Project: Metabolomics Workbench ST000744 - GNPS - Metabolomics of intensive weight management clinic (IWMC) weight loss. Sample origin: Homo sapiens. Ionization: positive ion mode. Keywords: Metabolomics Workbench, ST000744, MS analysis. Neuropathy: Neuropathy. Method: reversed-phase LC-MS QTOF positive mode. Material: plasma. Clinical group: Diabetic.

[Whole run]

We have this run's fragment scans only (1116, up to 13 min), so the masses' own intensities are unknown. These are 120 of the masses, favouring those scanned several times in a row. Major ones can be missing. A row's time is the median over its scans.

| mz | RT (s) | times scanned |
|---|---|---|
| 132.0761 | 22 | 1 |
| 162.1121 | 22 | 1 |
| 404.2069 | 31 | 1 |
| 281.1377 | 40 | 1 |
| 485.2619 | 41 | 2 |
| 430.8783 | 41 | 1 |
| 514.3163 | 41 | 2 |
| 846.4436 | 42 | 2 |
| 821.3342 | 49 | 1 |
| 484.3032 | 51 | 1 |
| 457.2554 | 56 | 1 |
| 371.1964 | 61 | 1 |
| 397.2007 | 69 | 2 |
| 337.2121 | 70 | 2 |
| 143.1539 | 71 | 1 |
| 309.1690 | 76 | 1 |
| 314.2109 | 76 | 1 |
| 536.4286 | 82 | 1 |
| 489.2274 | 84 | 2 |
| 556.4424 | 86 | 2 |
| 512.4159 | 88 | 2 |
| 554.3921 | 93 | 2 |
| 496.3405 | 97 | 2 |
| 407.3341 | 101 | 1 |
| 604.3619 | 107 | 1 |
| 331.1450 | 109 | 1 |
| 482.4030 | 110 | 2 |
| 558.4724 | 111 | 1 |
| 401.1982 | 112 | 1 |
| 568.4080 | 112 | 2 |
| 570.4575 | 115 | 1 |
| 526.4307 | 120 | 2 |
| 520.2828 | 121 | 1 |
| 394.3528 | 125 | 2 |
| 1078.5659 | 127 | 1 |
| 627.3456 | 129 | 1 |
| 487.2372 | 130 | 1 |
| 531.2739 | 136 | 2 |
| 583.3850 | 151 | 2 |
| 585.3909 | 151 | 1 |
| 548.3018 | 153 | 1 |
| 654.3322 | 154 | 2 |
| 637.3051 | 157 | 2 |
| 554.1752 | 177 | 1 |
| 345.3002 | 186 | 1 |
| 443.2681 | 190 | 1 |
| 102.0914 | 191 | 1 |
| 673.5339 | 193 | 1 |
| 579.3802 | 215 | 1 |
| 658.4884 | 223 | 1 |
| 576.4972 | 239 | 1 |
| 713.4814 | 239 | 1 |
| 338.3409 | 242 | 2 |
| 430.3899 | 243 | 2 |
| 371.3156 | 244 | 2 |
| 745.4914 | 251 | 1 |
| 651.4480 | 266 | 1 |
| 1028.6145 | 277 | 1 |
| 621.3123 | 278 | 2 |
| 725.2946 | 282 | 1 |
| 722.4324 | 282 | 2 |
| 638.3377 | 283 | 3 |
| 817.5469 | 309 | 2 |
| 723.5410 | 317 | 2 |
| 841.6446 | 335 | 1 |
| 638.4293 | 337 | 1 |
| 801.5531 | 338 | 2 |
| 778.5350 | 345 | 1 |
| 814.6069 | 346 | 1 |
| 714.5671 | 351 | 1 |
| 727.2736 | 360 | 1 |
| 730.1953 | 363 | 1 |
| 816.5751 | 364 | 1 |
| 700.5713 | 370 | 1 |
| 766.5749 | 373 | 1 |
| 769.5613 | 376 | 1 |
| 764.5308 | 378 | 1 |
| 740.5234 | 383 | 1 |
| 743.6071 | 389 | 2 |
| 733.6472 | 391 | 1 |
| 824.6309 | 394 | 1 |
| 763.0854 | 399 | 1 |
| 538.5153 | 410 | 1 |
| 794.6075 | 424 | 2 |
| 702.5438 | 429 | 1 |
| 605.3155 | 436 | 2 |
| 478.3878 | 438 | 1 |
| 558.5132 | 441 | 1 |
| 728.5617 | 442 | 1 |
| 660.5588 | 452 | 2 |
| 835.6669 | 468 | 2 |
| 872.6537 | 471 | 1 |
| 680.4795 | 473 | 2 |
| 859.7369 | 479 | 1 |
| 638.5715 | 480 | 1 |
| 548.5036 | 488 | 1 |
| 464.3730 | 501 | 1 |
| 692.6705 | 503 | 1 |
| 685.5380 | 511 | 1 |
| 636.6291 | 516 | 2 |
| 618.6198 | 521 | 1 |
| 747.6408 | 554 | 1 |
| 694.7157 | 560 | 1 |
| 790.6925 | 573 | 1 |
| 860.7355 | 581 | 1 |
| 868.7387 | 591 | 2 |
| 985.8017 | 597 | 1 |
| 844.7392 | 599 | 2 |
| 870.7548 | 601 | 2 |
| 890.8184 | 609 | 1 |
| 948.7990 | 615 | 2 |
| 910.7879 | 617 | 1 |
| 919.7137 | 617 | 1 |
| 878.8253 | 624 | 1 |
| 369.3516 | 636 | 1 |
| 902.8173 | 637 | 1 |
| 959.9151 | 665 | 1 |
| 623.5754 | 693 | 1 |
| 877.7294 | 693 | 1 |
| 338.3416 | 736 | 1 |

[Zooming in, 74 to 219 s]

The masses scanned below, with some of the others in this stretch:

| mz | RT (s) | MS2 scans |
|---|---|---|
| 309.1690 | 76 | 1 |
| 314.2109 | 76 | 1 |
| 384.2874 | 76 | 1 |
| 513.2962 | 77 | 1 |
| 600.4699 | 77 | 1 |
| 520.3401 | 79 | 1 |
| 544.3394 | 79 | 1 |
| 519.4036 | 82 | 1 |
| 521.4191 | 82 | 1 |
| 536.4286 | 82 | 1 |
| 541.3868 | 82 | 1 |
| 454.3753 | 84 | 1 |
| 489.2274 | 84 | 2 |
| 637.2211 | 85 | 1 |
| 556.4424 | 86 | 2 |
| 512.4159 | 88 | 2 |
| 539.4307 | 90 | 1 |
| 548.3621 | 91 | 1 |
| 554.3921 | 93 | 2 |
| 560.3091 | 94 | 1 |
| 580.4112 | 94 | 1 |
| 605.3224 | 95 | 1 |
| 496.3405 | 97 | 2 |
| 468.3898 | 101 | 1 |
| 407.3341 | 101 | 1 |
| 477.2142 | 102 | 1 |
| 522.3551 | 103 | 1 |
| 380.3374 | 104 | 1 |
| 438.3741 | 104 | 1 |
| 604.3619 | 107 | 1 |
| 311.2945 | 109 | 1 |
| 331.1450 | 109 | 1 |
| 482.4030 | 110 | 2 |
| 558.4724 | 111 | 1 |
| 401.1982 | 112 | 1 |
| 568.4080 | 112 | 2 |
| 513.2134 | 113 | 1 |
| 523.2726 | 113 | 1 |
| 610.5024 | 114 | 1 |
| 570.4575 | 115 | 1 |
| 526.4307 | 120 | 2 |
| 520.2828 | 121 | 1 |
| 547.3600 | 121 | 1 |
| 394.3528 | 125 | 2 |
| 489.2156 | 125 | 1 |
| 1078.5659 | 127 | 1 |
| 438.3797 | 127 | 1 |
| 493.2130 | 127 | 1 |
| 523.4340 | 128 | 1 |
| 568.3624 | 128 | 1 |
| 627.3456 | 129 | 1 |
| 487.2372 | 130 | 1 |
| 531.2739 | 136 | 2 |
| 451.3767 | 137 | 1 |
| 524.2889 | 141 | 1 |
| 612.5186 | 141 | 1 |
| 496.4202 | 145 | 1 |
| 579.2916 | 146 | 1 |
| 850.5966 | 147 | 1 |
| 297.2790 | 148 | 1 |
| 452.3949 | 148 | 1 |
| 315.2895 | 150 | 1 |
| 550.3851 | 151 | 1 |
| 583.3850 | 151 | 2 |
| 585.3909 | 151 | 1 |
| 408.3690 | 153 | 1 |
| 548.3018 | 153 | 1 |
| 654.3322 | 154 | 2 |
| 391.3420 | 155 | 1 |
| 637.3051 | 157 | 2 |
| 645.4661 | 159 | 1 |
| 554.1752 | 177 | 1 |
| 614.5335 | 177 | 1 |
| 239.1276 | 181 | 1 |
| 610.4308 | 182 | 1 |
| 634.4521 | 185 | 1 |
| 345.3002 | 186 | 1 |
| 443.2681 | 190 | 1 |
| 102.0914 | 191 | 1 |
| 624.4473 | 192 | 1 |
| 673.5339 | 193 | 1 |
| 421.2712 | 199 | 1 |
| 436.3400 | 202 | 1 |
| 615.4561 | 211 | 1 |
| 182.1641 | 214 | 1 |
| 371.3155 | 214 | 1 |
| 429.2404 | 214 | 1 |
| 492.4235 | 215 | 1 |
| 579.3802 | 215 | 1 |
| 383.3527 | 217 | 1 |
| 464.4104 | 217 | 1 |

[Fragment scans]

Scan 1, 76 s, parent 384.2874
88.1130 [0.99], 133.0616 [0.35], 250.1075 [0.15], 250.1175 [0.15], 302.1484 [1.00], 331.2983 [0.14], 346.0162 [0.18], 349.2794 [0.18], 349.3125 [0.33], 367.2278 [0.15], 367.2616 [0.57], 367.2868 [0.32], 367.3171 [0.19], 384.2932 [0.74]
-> Mass differences fit NH3 to 367.2616.

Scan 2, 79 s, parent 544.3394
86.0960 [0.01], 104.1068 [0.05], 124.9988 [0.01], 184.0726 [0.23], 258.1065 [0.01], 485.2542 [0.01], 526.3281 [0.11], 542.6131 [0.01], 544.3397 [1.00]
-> Lipid: LPC 20:4 (C28H50NO7P, [M+H]+). Double-bond position and branching are not determined.
Annotated peaks:
544.3397 precursor
526.3281 C28H49NO6P+ (loss of H2O)
184.0726 C5H15NO4P+
124.9988 C2H6O4P+
104.1068 C5H14NO+

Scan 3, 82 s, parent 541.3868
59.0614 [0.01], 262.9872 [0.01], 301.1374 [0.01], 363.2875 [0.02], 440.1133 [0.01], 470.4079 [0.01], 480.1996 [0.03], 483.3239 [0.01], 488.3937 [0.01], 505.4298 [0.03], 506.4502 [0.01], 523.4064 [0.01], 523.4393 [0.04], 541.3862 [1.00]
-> Best ion formula, uncertain: C32H54NaO5+. Another ion of the same compound would help confirm this.

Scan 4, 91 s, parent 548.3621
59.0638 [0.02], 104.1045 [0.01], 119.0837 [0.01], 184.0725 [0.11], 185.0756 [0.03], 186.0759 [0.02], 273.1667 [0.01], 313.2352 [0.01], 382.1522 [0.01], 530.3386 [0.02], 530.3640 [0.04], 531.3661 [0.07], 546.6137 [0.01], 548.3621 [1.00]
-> Best ion formula, uncertain: C28H53NO7P+. What was isolated is the M+2 isotope of that ion.

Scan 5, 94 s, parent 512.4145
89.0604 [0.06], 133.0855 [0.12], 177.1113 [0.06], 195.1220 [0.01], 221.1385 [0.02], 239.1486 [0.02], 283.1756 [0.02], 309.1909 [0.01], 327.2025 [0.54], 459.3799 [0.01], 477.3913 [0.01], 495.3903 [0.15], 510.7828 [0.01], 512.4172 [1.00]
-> Ion C26H58NO8+, likely [M+NH4]+ of C26H54O8; structure open. Confidence 0.97.
Candidates for C26H54O8 [M+NH4]+, with the chance of each:
Dodecylheptaglycol, CCCCCCCCCCCCOCCOCCOCCOCCOCCOCCOCCO (18%)
CCCCCCCCCCC(C)OCCOCCOCCOCCOCCOCCOCCO (in silico) (7%)
CCCCCCCC(CCCC)OCCOCCOCCOCCOCCOCCOCCO (6%)
not listed (69%)
Annotated peaks:
512.4172 precursor
495.3903 C26H55O8+ (loss of NH3)
327.2025 C14H31O8+
283.1756 C12H27O7+
177.1113 C8H17O4+
133.0855 C6H13O3+
89.0604 C4H9O2+

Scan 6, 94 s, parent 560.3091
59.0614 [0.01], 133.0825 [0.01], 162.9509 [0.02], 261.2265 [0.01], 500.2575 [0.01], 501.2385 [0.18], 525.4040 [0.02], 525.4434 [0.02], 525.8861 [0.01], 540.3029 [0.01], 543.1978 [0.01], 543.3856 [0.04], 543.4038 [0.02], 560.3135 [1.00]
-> A weak lead: LPC 18:1, C26H52NO7P, [M+K]+. Another ion of the same compound would help confirm this. Confidence 0.63.
Annotated peaks:
560.3135 precursor
501.2385 C23H43KO7P+ (loss of C3H9N)

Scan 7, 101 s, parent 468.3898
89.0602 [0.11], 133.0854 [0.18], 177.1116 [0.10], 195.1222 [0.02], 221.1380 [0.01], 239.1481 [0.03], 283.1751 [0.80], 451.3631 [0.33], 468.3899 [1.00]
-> Ion C24H54NO7+, likely [M+NH4]+ of C24H50O7; structure open. Confidence 0.98.
Candidates for C24H50O7 [M+NH4]+, with the chance of each:
Hexaethylene glycol monododecyl ether, CCCCCCCCCCCCOCCOCCOCCOCCOCCOCCO (45%)
CCCCCCCCCCC(C)OCCOCCOCCOCCOCCOCCO (in silico) (4%)
CCCCCCCC(CCCC)OCCOCCOCCOCCOCCOCCO (3%)
not listed (48%)
Annotated peaks:
468.3899 precursor
451.3631 C24H51O7+ (loss of NH3)
283.1751 C12H27O7+

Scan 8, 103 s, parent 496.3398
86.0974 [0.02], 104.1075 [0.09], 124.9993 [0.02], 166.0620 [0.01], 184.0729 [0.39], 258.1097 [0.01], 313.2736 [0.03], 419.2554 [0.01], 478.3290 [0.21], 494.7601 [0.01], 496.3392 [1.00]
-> LPC 16:0, C24H50NO7P, [M+H]+; lysophosphatidylcholine by its class-specific fragments.
Annotated peaks:
496.3392 precursor
478.3290 C24H49NO6P+ (loss of H2O)
313.2736 C19H37O3+
184.0729 C5H15NO4P+
124.9993 C2H6O4P+
104.1075 C5H14NO+

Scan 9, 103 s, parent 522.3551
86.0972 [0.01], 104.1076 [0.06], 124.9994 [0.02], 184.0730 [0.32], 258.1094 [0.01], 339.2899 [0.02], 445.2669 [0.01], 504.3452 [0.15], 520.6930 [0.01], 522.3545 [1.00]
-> LPC 18:1, C26H52NO7P, [M+H]+; lysophosphatidylcholine by its class-specific fragments.
Annotated peaks:
522.3545 precursor
504.3452 C26H51NO6P+ (loss of H2O)
339.2899 C21H39O3+
184.0730 C5H15NO4P+
124.9994 C2H6O4P+
104.1076 C5H14NO+

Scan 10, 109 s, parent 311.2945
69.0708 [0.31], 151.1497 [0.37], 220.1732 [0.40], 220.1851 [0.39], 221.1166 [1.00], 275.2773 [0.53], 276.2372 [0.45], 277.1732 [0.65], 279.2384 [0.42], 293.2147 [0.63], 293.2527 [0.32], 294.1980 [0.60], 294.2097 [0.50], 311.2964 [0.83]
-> Best ion formula, uncertain: C20H39O2+.

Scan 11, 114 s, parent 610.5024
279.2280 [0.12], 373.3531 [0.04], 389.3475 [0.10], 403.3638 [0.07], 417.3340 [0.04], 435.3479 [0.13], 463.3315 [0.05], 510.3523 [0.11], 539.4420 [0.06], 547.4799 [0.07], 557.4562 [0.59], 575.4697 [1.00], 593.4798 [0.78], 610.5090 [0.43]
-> Ion C36H68NO6+, likely [M+NH4]+ of C36H64O6; structure open. Confidence 0.95.
Annotated peaks:
610.5090 precursor
593.4798 C36H65O6+ (loss of NH3)
575.4697 C36H63O5+ (loss of H2O + NH3)
557.4562 C36H61O4+ (loss of 2 H2O + NH3)
539.4420 C36H59O3+
435.3479 C27H47O4+

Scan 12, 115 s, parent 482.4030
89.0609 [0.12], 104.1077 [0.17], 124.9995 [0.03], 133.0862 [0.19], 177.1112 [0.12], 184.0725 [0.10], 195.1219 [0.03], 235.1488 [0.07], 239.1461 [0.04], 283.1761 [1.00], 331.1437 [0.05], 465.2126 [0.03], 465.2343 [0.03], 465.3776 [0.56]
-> Ion C25H56NO7+, likely [M+NH4]+ of C25H52O7; structure open. Confidence 0.92.
Candidates for C25H52O7 [M+NH4]+, with the chance of each:
CCCCCCCCCCCCCOCCOCCOCCOCCOCCOCCO (22%)
CCCCCCCCCCCC(C)OCCOCCOCCOCCOCCOCCO (in silico) (10%)
not listed (68%)
Annotated peaks:
465.3776 C25H53O7+ (loss of NH3)
283.1761 C12H27O7+

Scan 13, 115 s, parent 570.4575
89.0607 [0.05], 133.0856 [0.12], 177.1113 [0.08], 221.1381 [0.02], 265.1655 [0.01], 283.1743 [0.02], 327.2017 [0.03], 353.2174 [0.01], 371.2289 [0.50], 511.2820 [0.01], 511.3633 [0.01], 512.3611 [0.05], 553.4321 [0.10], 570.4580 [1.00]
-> Ion C29H64NO9+, likely [M+NH4]+ of C29H60O9; structure open. Confidence 0.96.
Candidates for C29H60O9 [M+NH4]+, with the chance of each:
CCCCCCCCCCCC(C)OCCOCCOCCOCCOCCOCCOCCOCCO (23%)
CCCCCCCCCCCCCOCCOCCOCCOCCOCCOCCOCCOCCO (6%)
CCCCCCC(CCCCCC)OCCOCCOCCOCCOCCOCCOCCOCCO (in silico) (3%)
not listed (68%)
Annotated peaks:
570.4580 precursor
553.4321 C29H61O9+ (loss of NH3)
371.2289 C16H35O9+
327.2017 C14H31O8+
177.1113 C8H17O4+
133.0856 C6H13O3+

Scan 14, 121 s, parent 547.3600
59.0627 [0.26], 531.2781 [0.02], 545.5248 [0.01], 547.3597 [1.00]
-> Best ion formula, uncertain: C27H56KO8+. Another ion of the same compound would help confirm this.

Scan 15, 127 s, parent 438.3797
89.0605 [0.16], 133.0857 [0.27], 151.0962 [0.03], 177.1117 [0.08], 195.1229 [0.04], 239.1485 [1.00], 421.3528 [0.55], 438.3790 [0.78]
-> Ion C23H52NO6+, likely [M+NH4]+ of C23H48O6; structure open. Confidence 0.98.
Candidates for C23H48O6 [M+NH4]+, with the chance of each:
2-[2-[2-[2-(2-tridecoxyethoxy)ethoxy]ethoxy]ethoxy]ethanol, CCCCCCCCCCCCCOCCOCCOCCOCCOCCO (20%)
CCCCCCCCCCCC(C)OCCOCCOCCOCCOCCO (in silico) (8%)
CC(C)CC(C)CCCC(C)CCOCCOCCOCCOCCOCCO (3%)
not listed (69%)
Annotated peaks:
438.3790 precursor
421.3528 C23H49O6+ (loss of NH3)
239.1485 C10H23O6+

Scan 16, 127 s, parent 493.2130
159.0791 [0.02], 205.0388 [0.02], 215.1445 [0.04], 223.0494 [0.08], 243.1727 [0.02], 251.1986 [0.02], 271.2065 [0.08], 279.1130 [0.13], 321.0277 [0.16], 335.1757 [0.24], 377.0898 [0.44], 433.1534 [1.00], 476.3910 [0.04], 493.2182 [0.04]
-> Ranked ion formulas (unconfirmed): C31H29N2O4+ 0.08.

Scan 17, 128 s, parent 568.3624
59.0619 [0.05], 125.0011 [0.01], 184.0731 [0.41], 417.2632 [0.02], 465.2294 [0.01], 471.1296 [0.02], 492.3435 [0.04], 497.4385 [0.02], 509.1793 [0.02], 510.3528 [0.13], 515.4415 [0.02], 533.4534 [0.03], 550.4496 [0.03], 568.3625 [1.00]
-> Ranked ion formulas (unconfirmed): C27H55NO9P+ 0.16.

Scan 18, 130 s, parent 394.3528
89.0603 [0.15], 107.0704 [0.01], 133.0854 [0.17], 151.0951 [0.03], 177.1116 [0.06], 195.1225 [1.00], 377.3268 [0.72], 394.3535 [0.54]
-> Ion C21H48NO5+, likely [M+NH4]+ of C21H44O5; structure open. Confidence 0.95.
Candidates for C21H44O5 [M+NH4]+, with the chance of each:
2-[2-[2-(2-tridecoxyethoxy)ethoxy]ethoxy]ethanol, CCCCCCCCCCCCCOCCOCCOCCOCCO (26%)
2-[2-[2-[2-(11-methyldodecoxy)ethoxy]ethoxy]ethoxy]ethanol, CC(C)CCCCCCCCCCOCCOCCOCCOCCO (3%)
not listed (71%)
Annotated peaks:
394.3535 precursor
377.3268 C21H45O5+ (loss of NH3)
195.1225 C8H19O5+

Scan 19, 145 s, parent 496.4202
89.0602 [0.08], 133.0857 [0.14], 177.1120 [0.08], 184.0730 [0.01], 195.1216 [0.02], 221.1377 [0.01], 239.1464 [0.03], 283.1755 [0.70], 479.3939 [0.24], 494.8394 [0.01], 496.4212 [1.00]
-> Ion C26H58NO7+, likely [M+NH4]+ of C26H54O7; structure open. Confidence 0.99.
Annotated peaks:
496.4212 precursor
479.3939 C26H55O7+ (loss of NH3)
283.1755 C12H27O7+

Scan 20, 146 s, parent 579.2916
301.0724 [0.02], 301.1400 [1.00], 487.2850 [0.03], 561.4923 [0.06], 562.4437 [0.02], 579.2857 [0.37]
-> The ion is C32H44NaO8+. Confidence 0.96.
Annotated peaks:
579.2857 precursor
301.1400 C16H22NaO4+

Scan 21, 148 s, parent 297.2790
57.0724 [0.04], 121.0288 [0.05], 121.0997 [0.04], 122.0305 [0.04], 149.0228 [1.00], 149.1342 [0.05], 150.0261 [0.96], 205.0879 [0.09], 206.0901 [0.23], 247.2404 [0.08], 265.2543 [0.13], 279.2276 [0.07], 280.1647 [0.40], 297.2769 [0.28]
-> Best ion formula, uncertain: C19H37O2+. Another ion of the same compound would help confirm this. Some main peaks are unassigned, so the spectrum may be mixed.

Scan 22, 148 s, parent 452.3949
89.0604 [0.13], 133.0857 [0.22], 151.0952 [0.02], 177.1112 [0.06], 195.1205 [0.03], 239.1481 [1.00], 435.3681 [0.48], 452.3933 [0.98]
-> Ion C24H54NO6+, likely [M+NH4]+ of C24H50O6; structure open. Confidence 0.98.
Candidates for C24H50O6 [M+NH4]+, with the chance of each:
CCCCCCCCCCCCCCOCCOCCOCCOCCOCCO (43%)
CCCCCCCCCCCCC(C)OCCOCCOCCOCCOCCO (in silico) (5%)
not listed (52%)
Annotated peaks:
452.3933 precursor
435.3681 C24H51O6+ (loss of NH3)
239.1481 C10H23O6+

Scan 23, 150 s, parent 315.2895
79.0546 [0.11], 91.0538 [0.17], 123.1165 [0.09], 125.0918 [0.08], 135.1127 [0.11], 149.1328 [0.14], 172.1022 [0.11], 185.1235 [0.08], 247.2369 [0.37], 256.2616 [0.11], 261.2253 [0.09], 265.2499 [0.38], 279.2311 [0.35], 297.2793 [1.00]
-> Mass differences fit H2O to 297.2793. Low-mass fragments fit 91.0538 C7H7+, 79.0546 C6H7+.

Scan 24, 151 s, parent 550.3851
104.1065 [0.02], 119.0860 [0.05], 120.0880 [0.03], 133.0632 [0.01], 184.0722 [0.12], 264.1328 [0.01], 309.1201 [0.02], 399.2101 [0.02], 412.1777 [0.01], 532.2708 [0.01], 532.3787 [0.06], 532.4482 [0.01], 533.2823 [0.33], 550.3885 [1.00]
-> [M+H]+ of LPC 20:1, C28H56NO7P (rule-based lipid annotation). The chain is known only by its carbons and double bonds.
Annotated peaks:
550.3885 precursor
532.3787 C28H55NO6P+ (loss of H2O)
184.0722 C5H15NO4P+
119.0860 C9H11+
104.1065 C5H14NO+

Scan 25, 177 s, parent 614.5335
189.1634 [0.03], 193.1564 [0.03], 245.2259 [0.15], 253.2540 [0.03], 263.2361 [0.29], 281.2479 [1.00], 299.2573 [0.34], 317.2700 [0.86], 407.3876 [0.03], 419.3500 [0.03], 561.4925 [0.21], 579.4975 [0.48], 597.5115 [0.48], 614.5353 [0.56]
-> The ion is C36H72NO6+. Confidence 0.95.
Annotated peaks:
614.5353 precursor
597.5115 C36H69O6+ (loss of NH3)
579.4975 C36H67O5+ (loss of H2O + NH3)
299.2573 C18H35O3+
281.2479 C18H33O2+
263.2361 C18H31O+
245.2259 C18H29+

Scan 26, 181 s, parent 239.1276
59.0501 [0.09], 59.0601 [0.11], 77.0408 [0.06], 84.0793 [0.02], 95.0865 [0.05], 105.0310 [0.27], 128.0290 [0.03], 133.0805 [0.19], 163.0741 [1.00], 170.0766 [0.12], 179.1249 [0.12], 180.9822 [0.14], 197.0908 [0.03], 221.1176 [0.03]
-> Best ion formula, uncertain: C13H19O4+. This spectrum alone may not be enough to confirm it. Confidence 0.82.
Annotated peaks:
163.0741 C10H11O2+ (loss of C3H8O2)

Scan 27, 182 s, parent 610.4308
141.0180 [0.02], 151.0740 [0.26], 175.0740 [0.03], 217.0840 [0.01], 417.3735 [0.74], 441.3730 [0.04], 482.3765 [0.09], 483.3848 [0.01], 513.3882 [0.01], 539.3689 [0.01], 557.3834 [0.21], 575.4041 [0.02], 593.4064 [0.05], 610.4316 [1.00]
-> Ion C34H60NO8+, likely [M+NH4]+ of C34H56O8; structure open. Confidence 1.00.
Candidates for C34H56O8 [M+NH4]+, with the chance of each:
Cc1c(OC2OC(C(=O)O)C(O)C(O)C2O)cc2c(c1C)OC(C)(CCCC(C)CCCC(C)CCCC(C)C)CC2 (in silico) (19%)
not listed (81%)
Annotated peaks:
610.4316 precursor
593.4064 C34H57O8+ (loss of NH3)
557.3834 C34H53O6+ (loss of 2 H2O + NH3)
482.3765 C32H50O3+•
441.3730 C30H49O2+
417.3735 C28H49O2+
175.0740 C11H11O2+

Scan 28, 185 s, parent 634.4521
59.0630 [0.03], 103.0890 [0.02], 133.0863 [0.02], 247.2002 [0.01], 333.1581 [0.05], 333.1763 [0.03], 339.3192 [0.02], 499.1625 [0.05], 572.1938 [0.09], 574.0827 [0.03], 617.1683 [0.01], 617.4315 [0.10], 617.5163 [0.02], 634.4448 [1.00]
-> Low-mass fragments fit 133.0863 C6H13O3+.

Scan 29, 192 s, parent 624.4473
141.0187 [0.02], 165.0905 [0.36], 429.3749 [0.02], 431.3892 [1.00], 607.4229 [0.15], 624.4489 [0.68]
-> Ion C35H62NO8+, likely [M+NH4]+ of C35H58O8; structure open. Confidence 1.00.
Candidates for C35H58O8 [M+NH4]+, with the chance of each:
Cc1c(C)c2c(c(C)c1OC1OC(C(=O)O)C(O)C(O)C1O)CCC(C)(CCCC(C)CCCC(C)CCCC(C)C)O2 (in silico) (23%)
not listed (77%)
Annotated peaks:
624.4489 precursor
607.4229 C35H59O8+ (loss of NH3)
431.3892 C29H51O2+
165.0905 C10H13O2+

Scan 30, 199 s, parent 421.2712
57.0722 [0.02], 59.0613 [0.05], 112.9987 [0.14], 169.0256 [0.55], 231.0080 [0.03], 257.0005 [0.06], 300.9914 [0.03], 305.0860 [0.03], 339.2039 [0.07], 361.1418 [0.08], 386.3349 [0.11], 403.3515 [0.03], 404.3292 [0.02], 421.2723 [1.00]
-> Ranked ion formulas (unconfirmed): C21H42O6P+ 0.09.

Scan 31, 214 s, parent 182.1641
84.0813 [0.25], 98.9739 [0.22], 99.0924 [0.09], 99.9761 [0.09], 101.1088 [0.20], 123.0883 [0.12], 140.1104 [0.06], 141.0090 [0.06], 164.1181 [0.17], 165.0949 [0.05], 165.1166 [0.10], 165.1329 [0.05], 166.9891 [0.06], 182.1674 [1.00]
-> Low-mass fragments fit 99.0924 C5H11N2+, 84.0813 C5H10N+.

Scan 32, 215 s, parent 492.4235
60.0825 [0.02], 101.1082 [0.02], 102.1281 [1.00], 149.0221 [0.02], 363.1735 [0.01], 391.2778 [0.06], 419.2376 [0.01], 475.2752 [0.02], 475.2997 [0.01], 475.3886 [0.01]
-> Ranked ion formulas (unconfirmed): C27H58NO6+ 0.10; C31H58NOS+ 0.08. Low-mass fragments fit 102.1281 C6H16N+.

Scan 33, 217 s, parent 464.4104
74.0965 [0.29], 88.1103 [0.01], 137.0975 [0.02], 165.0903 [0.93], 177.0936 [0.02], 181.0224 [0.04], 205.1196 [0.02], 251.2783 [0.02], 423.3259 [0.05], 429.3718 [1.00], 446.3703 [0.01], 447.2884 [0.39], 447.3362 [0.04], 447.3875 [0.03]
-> Best ion formula, uncertain: C29H54NO3+. Confidence 0.74.
Annotated peaks:
429.3718 C29H49O2+ (loss of H2O + NH3)
165.0903 C10H13O2+

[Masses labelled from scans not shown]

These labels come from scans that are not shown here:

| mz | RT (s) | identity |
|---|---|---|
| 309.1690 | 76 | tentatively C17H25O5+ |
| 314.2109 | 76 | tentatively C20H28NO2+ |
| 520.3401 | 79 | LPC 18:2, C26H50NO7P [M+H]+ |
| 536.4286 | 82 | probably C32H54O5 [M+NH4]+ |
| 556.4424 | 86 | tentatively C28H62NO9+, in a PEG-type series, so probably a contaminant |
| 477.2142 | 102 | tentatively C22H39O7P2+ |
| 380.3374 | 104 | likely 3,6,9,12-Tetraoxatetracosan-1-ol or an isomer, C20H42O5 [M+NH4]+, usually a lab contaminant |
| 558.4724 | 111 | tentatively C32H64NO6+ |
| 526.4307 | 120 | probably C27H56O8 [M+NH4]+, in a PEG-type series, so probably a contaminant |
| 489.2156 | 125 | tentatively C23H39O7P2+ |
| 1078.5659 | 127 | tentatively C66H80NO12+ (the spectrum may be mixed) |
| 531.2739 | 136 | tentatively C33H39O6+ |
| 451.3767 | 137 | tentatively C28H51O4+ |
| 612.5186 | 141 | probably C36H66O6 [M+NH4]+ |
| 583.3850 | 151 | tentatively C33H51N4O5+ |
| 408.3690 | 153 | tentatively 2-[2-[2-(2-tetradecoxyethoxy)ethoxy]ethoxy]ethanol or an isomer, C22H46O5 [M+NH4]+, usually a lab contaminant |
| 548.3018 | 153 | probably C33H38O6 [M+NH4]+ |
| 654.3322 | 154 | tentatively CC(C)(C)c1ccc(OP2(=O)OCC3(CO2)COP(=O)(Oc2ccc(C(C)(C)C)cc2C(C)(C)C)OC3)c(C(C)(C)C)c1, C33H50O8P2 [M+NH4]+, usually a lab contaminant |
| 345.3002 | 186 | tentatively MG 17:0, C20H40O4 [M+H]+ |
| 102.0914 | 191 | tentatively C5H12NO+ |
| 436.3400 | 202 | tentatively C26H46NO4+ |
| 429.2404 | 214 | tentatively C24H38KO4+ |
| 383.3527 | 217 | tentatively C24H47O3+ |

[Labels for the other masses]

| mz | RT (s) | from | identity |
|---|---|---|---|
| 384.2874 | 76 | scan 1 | unlabelled |
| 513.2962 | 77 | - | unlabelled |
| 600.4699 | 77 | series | likely an ethoxylated polymer, in a series 44.026 Da apart in neutral mass |
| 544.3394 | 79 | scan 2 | LPC 20:4, C28H50NO7P [M+H]+ |
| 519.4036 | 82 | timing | probably [M+H]+ of the molecule that gives 536.4286 (C32H54O5) |
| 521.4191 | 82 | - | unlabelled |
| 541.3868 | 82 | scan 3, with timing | probably [M+Na]+ of the molecule that gives 536.4286 (C32H54O5) |
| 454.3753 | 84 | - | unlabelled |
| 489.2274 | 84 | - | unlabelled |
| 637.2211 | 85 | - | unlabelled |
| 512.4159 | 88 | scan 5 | probably C26H54O8 [M+NH4]+, in a PEG-type series, so probably a contaminant |
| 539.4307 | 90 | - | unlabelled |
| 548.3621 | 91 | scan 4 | perhaps an isotope peak of C28H53NO7P+ |
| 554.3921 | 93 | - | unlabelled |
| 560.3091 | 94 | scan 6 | tentatively LPC 18:1, C26H52NO7P [M+K]+ |
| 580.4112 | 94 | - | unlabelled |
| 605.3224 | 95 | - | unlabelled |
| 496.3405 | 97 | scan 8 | LPC 16:0, C24H50NO7P [M+H]+ |
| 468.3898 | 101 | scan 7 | probably C24H50O7 [M+NH4]+, in a PEG-type series, so probably a contaminant |
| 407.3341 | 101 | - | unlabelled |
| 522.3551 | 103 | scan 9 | LPC 18:1, C26H52NO7P [M+H]+ |
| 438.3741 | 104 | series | likely an ethoxylated polymer, in a series 44.026 Da apart in neutral mass |
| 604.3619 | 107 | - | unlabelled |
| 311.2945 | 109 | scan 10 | tentatively C20H39O2+ |
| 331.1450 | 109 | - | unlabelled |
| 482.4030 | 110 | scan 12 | probably C25H52O7 [M+NH4]+, in a PEG-type series, so probably a contaminant |
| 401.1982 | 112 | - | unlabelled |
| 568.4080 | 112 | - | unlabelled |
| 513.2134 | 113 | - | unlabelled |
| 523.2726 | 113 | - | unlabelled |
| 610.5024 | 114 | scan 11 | probably C36H64O6 [M+NH4]+ |
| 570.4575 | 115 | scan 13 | probably C29H60O9 [M+NH4]+, in a PEG-type series, so probably a contaminant |
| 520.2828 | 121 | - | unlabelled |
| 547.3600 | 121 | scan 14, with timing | probably [M+K]+ of the molecule that gives 526.4307 (C27H56O8), in a PEG-type series, so probably a contaminant |
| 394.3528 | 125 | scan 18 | probably C21H44O5 [M+NH4]+, in a PEG-type series, so probably a contaminant |
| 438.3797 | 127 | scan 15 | probably C23H48O6 [M+NH4]+, in a PEG-type series, so probably a contaminant |
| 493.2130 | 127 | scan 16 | unlabelled |
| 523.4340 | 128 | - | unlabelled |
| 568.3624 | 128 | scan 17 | unlabelled |
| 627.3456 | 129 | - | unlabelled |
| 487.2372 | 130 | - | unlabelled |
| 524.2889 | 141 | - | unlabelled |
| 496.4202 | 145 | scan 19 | probably C26H54O7 [M+NH4]+, in a PEG-type series, so probably a contaminant |
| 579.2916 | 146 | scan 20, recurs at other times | C32H44NaO8+ (perhaps background, or a peak's tail) |
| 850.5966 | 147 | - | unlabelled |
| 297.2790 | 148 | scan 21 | tentatively C19H37O2+ (the spectrum may be mixed) |
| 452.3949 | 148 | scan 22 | probably C24H50O6 [M+NH4]+, in a PEG-type series, so probably a contaminant |
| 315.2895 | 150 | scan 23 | unlabelled |
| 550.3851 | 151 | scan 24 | LPC 20:1, C28H56NO7P [M+H]+ |
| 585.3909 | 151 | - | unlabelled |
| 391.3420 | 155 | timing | probably [M+H]+ of the molecule that gives 408.3690 (C22H46O5), usually a lab contaminant |
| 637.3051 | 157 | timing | probably [M+H]+ of the molecule that gives 654.3322 (C33H50O8P2), usually a lab contaminant |
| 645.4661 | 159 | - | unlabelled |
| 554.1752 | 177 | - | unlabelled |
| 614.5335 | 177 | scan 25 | C36H72NO6+ |
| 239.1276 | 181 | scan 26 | tentatively C13H19O4+ |
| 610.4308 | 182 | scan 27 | probably C34H56O8 [M+NH4]+ |
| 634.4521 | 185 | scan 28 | unlabelled |
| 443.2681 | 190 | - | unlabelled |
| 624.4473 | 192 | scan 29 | probably C35H58O8 [M+NH4]+ |
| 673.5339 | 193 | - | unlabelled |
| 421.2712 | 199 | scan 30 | unlabelled |
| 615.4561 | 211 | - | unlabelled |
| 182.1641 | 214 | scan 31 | unlabelled |
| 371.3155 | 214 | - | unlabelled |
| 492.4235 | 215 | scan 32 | unlabelled |
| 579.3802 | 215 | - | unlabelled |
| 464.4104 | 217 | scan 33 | tentatively C29H54NO3+ |

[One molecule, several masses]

- At 82 s, 3 masses probably come from one molecule, C32H54O5: 536.4286 [M+NH4]+, 519.4036 [M+H]+ and 541.3868 [M+Na]+.
- At 120 s, 2 masses probably come from one molecule, C27H56O8, in a PEG-type series, so probably a contaminant: 526.4307 [M+NH4]+ and 547.3600 [M+K]+.
- At 153 s, 2 masses probably come from one molecule, tentatively 2-[2-[2-(2-tetradecoxyethoxy)ethoxy]ethoxy]ethanol or an isomer (C22H46O5), usually a lab contaminant: 408.3690 [M+NH4]+ and 391.3420 [M+H]+.
- At 154 s, 2 masses probably come from one molecule, tentatively CC(C)(C)c1ccc(OP2(=O)OCC3(CO2)COP(=O)(Oc2ccc(C(C)(C)C)cc2C(C)(C)C)OC3)c(C(C)(C)C)c1 (C33H50O8P2), usually a lab contaminant: 654.3322 [M+NH4]+ and 637.3051 [M+H]+.